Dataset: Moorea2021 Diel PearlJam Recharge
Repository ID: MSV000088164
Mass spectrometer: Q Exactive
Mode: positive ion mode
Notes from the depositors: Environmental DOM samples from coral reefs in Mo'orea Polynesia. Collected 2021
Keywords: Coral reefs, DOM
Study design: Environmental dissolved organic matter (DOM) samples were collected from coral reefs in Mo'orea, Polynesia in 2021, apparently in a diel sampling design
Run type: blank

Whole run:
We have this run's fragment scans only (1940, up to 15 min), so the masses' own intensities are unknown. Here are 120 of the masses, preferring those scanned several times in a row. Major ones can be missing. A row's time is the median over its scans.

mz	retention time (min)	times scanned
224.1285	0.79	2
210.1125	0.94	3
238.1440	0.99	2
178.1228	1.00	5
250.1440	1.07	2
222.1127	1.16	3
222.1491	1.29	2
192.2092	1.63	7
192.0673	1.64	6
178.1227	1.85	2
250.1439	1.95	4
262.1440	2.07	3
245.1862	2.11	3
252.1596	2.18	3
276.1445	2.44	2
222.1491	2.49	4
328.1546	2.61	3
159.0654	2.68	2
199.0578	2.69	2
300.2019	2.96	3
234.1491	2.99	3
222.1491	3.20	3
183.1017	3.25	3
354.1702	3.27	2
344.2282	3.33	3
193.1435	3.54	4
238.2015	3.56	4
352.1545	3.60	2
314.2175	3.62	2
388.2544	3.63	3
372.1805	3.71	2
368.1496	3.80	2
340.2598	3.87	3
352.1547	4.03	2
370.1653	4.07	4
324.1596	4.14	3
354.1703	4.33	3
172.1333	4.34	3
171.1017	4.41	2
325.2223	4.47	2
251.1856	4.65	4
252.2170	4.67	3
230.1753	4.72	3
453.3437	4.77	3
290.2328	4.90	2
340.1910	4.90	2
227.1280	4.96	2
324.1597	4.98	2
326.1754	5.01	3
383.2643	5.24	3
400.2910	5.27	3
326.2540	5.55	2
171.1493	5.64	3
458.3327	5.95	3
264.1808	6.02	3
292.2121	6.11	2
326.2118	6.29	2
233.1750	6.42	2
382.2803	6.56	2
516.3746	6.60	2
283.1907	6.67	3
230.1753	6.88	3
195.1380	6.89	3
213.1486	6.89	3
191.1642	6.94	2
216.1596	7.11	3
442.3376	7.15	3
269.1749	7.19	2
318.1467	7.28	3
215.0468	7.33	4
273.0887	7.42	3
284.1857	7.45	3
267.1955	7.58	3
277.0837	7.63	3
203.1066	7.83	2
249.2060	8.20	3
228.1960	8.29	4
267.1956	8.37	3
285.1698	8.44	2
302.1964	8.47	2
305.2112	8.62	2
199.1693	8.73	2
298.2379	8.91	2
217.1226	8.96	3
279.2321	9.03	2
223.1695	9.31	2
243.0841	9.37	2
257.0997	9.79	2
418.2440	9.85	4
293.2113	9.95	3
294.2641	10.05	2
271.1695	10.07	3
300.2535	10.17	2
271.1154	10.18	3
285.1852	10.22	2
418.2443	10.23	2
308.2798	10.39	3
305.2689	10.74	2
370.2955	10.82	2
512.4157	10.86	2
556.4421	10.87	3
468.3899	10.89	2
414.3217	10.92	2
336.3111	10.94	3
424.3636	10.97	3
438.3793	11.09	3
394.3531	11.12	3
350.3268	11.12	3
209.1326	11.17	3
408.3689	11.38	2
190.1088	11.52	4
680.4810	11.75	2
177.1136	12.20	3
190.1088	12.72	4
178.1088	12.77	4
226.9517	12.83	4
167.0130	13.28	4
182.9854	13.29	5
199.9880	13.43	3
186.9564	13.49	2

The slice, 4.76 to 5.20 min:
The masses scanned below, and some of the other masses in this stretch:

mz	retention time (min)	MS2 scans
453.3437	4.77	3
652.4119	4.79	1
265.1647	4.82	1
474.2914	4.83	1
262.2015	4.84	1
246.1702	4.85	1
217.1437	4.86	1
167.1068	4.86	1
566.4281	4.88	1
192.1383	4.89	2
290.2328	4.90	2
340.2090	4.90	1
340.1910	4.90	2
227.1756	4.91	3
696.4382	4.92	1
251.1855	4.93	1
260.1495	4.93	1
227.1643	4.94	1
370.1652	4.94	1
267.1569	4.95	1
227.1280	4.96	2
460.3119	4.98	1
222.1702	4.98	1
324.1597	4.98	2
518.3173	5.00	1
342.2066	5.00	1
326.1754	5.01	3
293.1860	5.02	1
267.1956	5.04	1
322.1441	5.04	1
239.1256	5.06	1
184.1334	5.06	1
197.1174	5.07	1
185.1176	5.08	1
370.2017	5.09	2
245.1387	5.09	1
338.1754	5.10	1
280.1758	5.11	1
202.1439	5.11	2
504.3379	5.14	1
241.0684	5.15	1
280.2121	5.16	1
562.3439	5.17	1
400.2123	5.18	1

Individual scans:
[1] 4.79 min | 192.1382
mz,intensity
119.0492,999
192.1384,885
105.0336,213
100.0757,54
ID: Putatively DEET (C12H17NO, [M+H]+): CCN(CC)C(=O)c1cccc(C)c1.
Assigned peaks: 100.0757: C5H10NO+ from *C(=O)N(CC)CC; 119.0492: C8H7O+ from *C(=O)c1cccc(C)c1; 192.1384: C12H18NO+ precursor

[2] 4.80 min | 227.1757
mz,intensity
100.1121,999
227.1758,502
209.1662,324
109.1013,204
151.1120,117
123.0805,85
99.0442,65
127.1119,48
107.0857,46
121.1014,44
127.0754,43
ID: Ion formula C12H23N2O2+; adduct and structure open. Confidence 0.91.
Assigned peaks: 99.0442: C5H7O2+; 100.1121: C6H14N+; 107.0857: C8H11+; 109.1013: C8H13+; 121.1014: C9H13+; 123.0805: C8H11O+; 127.0754: C7H11O2+; 127.1119: C8H15O+; 151.1120: C10H15O+; 227.1758: C12H23N2O2+ precursor

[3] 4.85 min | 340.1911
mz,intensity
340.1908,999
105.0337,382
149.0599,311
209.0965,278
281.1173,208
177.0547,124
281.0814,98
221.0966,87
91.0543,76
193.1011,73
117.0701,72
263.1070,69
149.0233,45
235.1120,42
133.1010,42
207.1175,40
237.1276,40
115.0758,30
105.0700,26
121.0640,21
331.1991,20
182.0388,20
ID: Likely formula C21H26NO3 ([M]+, ion C21H26NO3+). Confidence 0.92.
Assigned peaks: 91.0543: C7H7+; 105.0337: C7H5O+; 105.0700: C8H9+; 115.0758: C6H11O2+; 117.0701: C9H9+; 121.0640: C8H9O+; 133.1010: C10H13+; 149.0233: C8H5O3+; 149.0599: C9H9O2+; 177.0547: C10H9O3+; 193.1011: C15H13+; 207.1175: C16H15+; 209.0965: C15H13O+; 221.0966: C16H13O+; 235.1120: C17H15O+; 237.1276: C17H17O+; 263.1070: C18H15O2+; 281.1173: C18H17O3+; 340.1908: C21H26NO3+ precursor
Possible structures for C21H26NO3 [M]+ (probability): 2-[2-(3-benzoylphenyl)propanoyloxy]ethyl-trimethylazanium, CC(C(=O)OCC[N+](C)(C)C)c1cccc(C(=O)c2ccccc2)c1: 0.43; none of these: 0.57

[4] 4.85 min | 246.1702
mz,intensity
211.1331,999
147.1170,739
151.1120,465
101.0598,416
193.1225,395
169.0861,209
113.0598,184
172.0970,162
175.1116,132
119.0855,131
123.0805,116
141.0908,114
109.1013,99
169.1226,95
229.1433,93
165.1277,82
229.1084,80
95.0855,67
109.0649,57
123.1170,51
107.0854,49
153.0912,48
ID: Ion formula C12H24NO4+; adduct and structure open. Confidence 1.00.
Assigned peaks: 95.0855: C7H11+; 101.0598: C5H9O2+; 107.0854: C8H11+; 109.0649: C7H9O+; 109.1013: C8H13+; 113.0598: C6H9O2+; 119.0855: C9H11+; 123.0805: C8H11O+; 123.1170: C9H15+; 141.0908: C8H13O2+; 147.1170: C11H15+; 151.1120: C10H15O+; 153.0912: C9H13O2+; 165.1277: C11H17O+; 169.0861: C9H13O3+; 169.1226: C10H17O2+; 172.0970: C8H14NO3+; 175.1116: C12H15O+; 193.1225: C12H17O2+; 211.1331: C12H19O3+; 229.1433: C12H21O4+

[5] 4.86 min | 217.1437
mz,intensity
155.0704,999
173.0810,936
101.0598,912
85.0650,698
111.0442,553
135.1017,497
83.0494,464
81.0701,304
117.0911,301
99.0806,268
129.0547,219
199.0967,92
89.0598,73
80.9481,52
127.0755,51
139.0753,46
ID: Ion formula C11H21O4+; adduct and structure open. Confidence 1.00.
Assigned peaks: 81.0701: C6H9+; 83.0494: C5H7O+; 85.0650: C5H9O+; 89.0598: C4H9O2+; 99.0806: C6H11O+; 101.0598: C5H9O2+; 111.0442: C6H7O2+; 117.0911: C6H13O2+; 127.0755: C7H11O2+; 129.0547: C6H9O3+; 135.1017: C6H15O3+; 139.0753: C8H11O2+; 155.0704: C8H11O3+; 173.0810: C8H13O4+

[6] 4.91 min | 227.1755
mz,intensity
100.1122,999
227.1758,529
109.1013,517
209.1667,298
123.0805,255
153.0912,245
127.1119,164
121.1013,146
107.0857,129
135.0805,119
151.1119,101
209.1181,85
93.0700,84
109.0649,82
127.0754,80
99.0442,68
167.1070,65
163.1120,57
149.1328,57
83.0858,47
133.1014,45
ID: Ion formula probably C12H23N2O2+. Confidence 0.67.
Assigned peaks: 83.0858: C6H11+; 93.0700: C7H9+; 99.0442: C5H7O2+; 100.1122: C6H14N+; 107.0857: C8H11+; 109.0649: C7H9O+; 109.1013: C8H13+; 121.1013: C9H13+; 123.0805: C8H11O+; 127.0754: C7H11O2+; 127.1119: C8H15O+; 133.1014: C10H13+; 135.0805: C9H11O+; 149.1328: C11H17+; 151.1119: C10H15O+; 153.0912: C9H13O2+; 163.1120: C11H15O+; 167.1070: C10H15O2+; 227.1758: C12H23N2O2+ precursor

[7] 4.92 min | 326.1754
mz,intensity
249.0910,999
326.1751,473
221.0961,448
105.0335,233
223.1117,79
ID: Ion formula C20H24NO3+; adduct and structure open. Confidence 1.00.
Assigned peaks: 105.0335: C7H5O+; 221.0961: C16H13O+; 223.1117: C16H15O+; 249.0910: C17H13O2+; 326.1751: C20H24NO3+ precursor

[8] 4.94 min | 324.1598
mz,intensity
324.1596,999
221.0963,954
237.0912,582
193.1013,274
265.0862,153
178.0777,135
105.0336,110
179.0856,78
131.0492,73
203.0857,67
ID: Ion formula C20H22NO3+; adduct and structure open. Confidence 1.00.
Assigned peaks: 105.0336: C7H5O+; 131.0492: C9H7O+; 178.0777: C14H10+•; 179.0856: C14H11+; 193.1013: C15H13+; 203.0857: C16H11+; 221.0963: C16H13O+; 237.0912: C16H13O2+; 265.0862: C17H13O3+; 324.1596: C20H22NO3+ precursor

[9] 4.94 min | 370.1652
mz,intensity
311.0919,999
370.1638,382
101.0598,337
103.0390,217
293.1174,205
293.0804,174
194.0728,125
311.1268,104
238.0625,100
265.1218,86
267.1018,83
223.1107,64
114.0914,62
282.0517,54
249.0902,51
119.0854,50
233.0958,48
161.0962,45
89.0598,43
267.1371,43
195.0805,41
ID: Ion formula probably C21H24NO5+. Confidence 0.87.
Assigned peaks: 101.0598: C5H9O2+; 103.0390: C4H7O3+; 114.0914: C6H12NO+; 119.0854: C9H11+; 161.0962: C11H13O+; 194.0728: C14H10O+•; 195.0805: C14H11O+; 233.0958: C17H13O+; 238.0625: C15H10O3+•; 265.1218: C18H17O2+; 267.1018: C17H15O3+; 293.0804: C18H13O4+; 293.1174: C19H17O3+; 311.0919: C18H15O5+; 370.1638: C21H24NO5+ precursor

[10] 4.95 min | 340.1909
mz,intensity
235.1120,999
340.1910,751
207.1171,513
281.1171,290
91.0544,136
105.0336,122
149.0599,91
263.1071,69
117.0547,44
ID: Ion formula C21H26NO3+; adduct and structure open. Confidence 1.00.
Assigned peaks: 91.0544: C7H7+; 105.0336: C7H5O+; 117.0547: C5H9O3+; 149.0599: C9H9O2+; 207.1171: C16H15+; 235.1120: C17H15O+; 263.1071: C18H15O2+; 281.1171: C18H17O3+; 340.1910: C21H26NO3+ precursor

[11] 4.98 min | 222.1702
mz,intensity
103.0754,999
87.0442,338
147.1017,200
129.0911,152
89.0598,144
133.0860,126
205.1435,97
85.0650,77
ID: Ion formula C10H24NO4+; adduct and structure open. Confidence 0.99.
Assigned peaks: 85.0650: C5H9O+; 87.0442: C4H7O2+; 89.0598: C4H9O2+; 103.0754: C5H11O2+; 129.0911: C7H13O2+; 133.0860: C6H13O3+; 147.1017: C7H15O3+; 205.1435: C10H21O4+

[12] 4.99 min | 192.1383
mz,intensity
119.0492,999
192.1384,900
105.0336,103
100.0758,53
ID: Ion formula C12H18NO+; adduct and structure open. Confidence 1.00.
Assigned peaks: 100.0758: C5H10NO+; 105.0336: C7H5O+; 119.0492: C8H7O+; 192.1384: C12H18NO+ precursor

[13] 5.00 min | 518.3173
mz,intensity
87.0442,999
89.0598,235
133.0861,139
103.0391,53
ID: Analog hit: undecaethylene glycol | OCCOCCOCCOCCOCCOCCOCCOCCOCCOCCOCCO | [M+NH4]+ | delta -2.0157 | -H2. That gives C22H44O12 ([M+NH4]+). The formula is firmer than the structure.
Assigned peaks: 87.0442: C4H7O2+; 89.0598: C4H9O2+; 133.0861: C6H13O3+

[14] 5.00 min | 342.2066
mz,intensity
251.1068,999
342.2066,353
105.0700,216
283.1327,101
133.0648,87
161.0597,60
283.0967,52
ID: Ion formula probably C21H28NO3+. Some main peaks are unassigned, so the spectrum may be mixed.

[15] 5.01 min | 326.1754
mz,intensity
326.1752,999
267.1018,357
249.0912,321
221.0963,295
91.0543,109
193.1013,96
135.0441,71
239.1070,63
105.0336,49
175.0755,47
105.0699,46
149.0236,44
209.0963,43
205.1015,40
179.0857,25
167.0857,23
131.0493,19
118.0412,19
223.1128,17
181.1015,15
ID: Ion formula C20H24NO3+; adduct and structure open. Confidence 1.00.
Assigned peaks: 91.0543: C7H7+; 105.0336: C7H5O+; 105.0699: C8H9+; 131.0493: C9H7O+; 135.0441: C8H7O2+; 149.0236: C8H5O3+; 167.0857: C13H11+; 175.0755: C11H11O2+; 179.0857: C14H11+; 181.1015: C14H13+; 193.1013: C15H13+; 205.1015: C16H13+; 209.0963: C15H13O+; 221.0963: C16H13O+; 223.1128: C16H15O+; 239.1070: C16H15O2+; 249.0912: C17H13O2+; 267.1018: C17H15O3+; 326.1752: C20H24NO3+ precursor

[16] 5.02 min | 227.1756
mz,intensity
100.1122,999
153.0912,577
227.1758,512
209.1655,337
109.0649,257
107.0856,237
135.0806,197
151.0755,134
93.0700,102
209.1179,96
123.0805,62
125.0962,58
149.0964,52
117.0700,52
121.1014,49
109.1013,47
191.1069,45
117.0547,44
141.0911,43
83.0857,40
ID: Ion formula C12H23N2O2+; adduct and structure open. Confidence 0.97.
Assigned peaks: 83.0857: C6H11+; 93.0700: C7H9+; 100.1122: C6H14N+; 107.0856: C8H11+; 109.0649: C7H9O+; 109.1013: C8H13+; 117.0700: C9H9+; 121.1014: C9H13+; 123.0805: C8H11O+; 125.0962: C8H13O+; 135.0806: C9H11O+; 141.0911: C8H13O2+; 149.0964: C10H13O+; 153.0912: C9H13O2+; 209.1655: C12H21N2O+; 227.1758: C12H23N2O2+ precursor

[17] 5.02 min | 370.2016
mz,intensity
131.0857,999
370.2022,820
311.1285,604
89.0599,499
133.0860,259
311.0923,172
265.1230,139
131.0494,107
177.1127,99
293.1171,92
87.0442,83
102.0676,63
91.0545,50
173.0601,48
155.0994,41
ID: Ion formula C22H28NO4+; adduct and structure open. Confidence 1.00.
Assigned peaks: 87.0442: C4H7O2+; 91.0545: C7H7+; 131.0494: C9H7O+; 131.0857: C10H11+; 173.0601: C11H9O2+; 265.1230: C18H17O2+; 293.1171: C19H17O3+; 311.1285: C19H19O4+; 370.2022: C22H28NO4+ precursor

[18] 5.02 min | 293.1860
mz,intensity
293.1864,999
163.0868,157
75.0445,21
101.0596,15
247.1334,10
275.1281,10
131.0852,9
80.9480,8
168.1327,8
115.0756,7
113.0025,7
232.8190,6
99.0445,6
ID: Likely formula C16H24N2O3 ([M+H]+, ion C16H25N2O3+). Confidence 0.71.
Assigned peaks: 75.0445: C3H7O2+; 99.0445: C5H7O2+; 101.0596: C5H9O2+; 115.0756: C6H11O2+; 131.0852: C10H11+; 163.0868: C9H11N2O+; 247.1334: C15H19O3+; 293.1864: C16H25N2O3+ precursor

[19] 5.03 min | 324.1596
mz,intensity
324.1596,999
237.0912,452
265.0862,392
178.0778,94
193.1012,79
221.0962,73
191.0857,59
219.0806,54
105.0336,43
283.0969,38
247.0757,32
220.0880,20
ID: Ion formula C20H22NO3+; adduct and structure open. Confidence 1.00.
Assigned peaks: 105.0336: C7H5O+; 178.0778: C14H10+•; 191.0857: C15H11+; 193.1012: C15H13+; 219.0806: C16H11O+; 221.0962: C16H13O+; 237.0912: C16H13O2+; 247.0757: C17H11O2+; 265.0862: C17H13O3+; 324.1596: C20H22NO3+ precursor

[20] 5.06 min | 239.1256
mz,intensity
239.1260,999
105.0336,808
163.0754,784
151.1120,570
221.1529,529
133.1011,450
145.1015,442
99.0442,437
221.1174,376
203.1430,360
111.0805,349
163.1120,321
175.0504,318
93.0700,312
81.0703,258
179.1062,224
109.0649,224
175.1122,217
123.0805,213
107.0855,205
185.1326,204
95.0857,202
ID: Likely formula C11H20O4 ([M+Na]+, ion C11H20NaO4+). This ion alone may not settle the call. Confidence 0.71.
Assigned peaks: 81.0703: C6H9+; 93.0700: C7H9+; 95.0857: C7H11+; 99.0442: C5H7O2+; 105.0336: C7H5O+; 107.0855: C8H11+; 109.0649: C7H9O+; 111.0805: C7H11O+; 123.0805: C8H11O+; 133.1011: C10H13+; 145.1015: C11H13+; 151.1120: C10H15O+; 163.1120: C11H15O+; 179.1062: C11H15O2+; 239.1260: C11H20NaO4+ precursor

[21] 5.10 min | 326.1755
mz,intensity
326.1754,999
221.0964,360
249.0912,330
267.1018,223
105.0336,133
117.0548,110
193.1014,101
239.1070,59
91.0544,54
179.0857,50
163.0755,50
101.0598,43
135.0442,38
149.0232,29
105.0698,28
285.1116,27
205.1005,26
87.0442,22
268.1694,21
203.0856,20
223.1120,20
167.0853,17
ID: Ion formula C20H24NO3+; adduct and structure open. Confidence 1.00.
Assigned peaks: 87.0442: C4H7O2+; 91.0544: C7H7+; 101.0598: C5H9O2+; 105.0336: C7H5O+; 105.0698: C8H9+; 117.0548: C5H9O3+; 135.0442: C8H7O2+; 149.0232: C8H5O3+; 163.0755: C10H11O2+; 167.0853: C13H11+; 179.0857: C14H11+; 193.1014: C15H13+; 205.1005: C16H13+; 221.0964: C16H13O+; 223.1120: C16H15O+; 239.1070: C16H15O2+; 249.0912: C17H13O2+; 267.1018: C17H15O3+; 268.1694: C18H22NO+; 326.1754: C20H24NO3+ precursor

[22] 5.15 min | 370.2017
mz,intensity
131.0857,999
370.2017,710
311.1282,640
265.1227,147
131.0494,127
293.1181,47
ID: Ion formula C22H28NO4+; adduct and structure open. Confidence 1.00.
Assigned peaks: 131.0494: C9H7O+; 131.0857: C10H11+; 265.1227: C18H17O2+; 293.1181: C19H17O3+; 311.1282: C19H19O4+; 370.2017: C22H28NO4+ precursor

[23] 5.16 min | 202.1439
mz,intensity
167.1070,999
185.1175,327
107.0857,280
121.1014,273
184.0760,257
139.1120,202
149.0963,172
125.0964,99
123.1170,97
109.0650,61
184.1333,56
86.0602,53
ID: Ion formula C10H20NO3+; adduct and structure open. Confidence 1.00.
Assigned peaks: 107.0857: C8H11+; 109.0650: C7H9O+; 121.1014: C9H13+; 123.1170: C9H15+; 125.0964: C8H13O+; 139.1120: C9H15O+; 149.0963: C10H13O+; 167.1070: C10H15O2+; 184.1333: C10H18NO2+; 185.1175: C10H17O3+

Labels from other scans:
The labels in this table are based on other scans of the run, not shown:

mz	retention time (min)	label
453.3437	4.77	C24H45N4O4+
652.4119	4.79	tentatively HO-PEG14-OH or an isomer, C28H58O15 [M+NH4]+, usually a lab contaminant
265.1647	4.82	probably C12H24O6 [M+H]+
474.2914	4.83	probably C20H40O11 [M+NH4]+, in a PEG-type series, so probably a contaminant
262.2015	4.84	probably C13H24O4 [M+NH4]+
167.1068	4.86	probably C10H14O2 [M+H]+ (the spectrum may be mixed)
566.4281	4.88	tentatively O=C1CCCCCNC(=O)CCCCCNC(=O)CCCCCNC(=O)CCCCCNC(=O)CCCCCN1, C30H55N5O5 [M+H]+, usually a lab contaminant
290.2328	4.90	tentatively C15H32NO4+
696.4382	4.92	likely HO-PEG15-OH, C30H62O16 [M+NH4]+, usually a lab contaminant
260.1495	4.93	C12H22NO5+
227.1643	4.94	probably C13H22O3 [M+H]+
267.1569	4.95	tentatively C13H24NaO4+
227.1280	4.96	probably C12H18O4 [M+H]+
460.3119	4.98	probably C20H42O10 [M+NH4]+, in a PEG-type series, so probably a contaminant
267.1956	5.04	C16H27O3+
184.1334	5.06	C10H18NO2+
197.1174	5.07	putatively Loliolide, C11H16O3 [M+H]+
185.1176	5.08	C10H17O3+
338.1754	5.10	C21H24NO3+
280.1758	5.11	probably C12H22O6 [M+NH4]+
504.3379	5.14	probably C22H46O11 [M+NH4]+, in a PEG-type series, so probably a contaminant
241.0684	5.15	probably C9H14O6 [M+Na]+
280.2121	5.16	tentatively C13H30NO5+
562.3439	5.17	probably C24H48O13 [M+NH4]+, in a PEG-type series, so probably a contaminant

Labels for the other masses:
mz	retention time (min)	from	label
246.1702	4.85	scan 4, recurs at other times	C12H24NO4+ (perhaps background, or a peak's tail)
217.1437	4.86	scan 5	C11H21O4+
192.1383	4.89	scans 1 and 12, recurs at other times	putatively DEET, C12H17NO [M+H]+ (perhaps background, or a peak's tail)
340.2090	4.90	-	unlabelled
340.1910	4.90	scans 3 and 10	probably C21H26NO3 [M]+
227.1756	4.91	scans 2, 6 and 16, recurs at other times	C12H23N2O2+ (perhaps background, or a peak's tail)
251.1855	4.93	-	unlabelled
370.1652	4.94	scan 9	tentatively C21H24NO5+
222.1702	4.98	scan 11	C10H24NO4+
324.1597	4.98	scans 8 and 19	C20H22NO3+
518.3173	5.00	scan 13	probably C22H44O12 [M+NH4]+, in a PEG-type series, so probably a contaminant
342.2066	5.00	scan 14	tentatively C21H28NO3+ (the spectrum may be mixed)
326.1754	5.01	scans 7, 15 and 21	C20H24NO3+
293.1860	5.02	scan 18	probably C16H24N2O3 [M+H]+
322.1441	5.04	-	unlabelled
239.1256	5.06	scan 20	probably C11H20O4 [M+Na]+
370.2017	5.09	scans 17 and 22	C22H28NO4+
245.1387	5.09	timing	probably [M+H-H2O]+ of the molecule that gives 280.1758 (C12H22O6)
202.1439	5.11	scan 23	C10H20NO3+
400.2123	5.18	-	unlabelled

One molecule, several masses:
- At 5.11 min, 2 masses probably come from one molecule, C12H22O6: 280.1758 [M+NH4]+ and 245.1387 [M+H-H2O]+.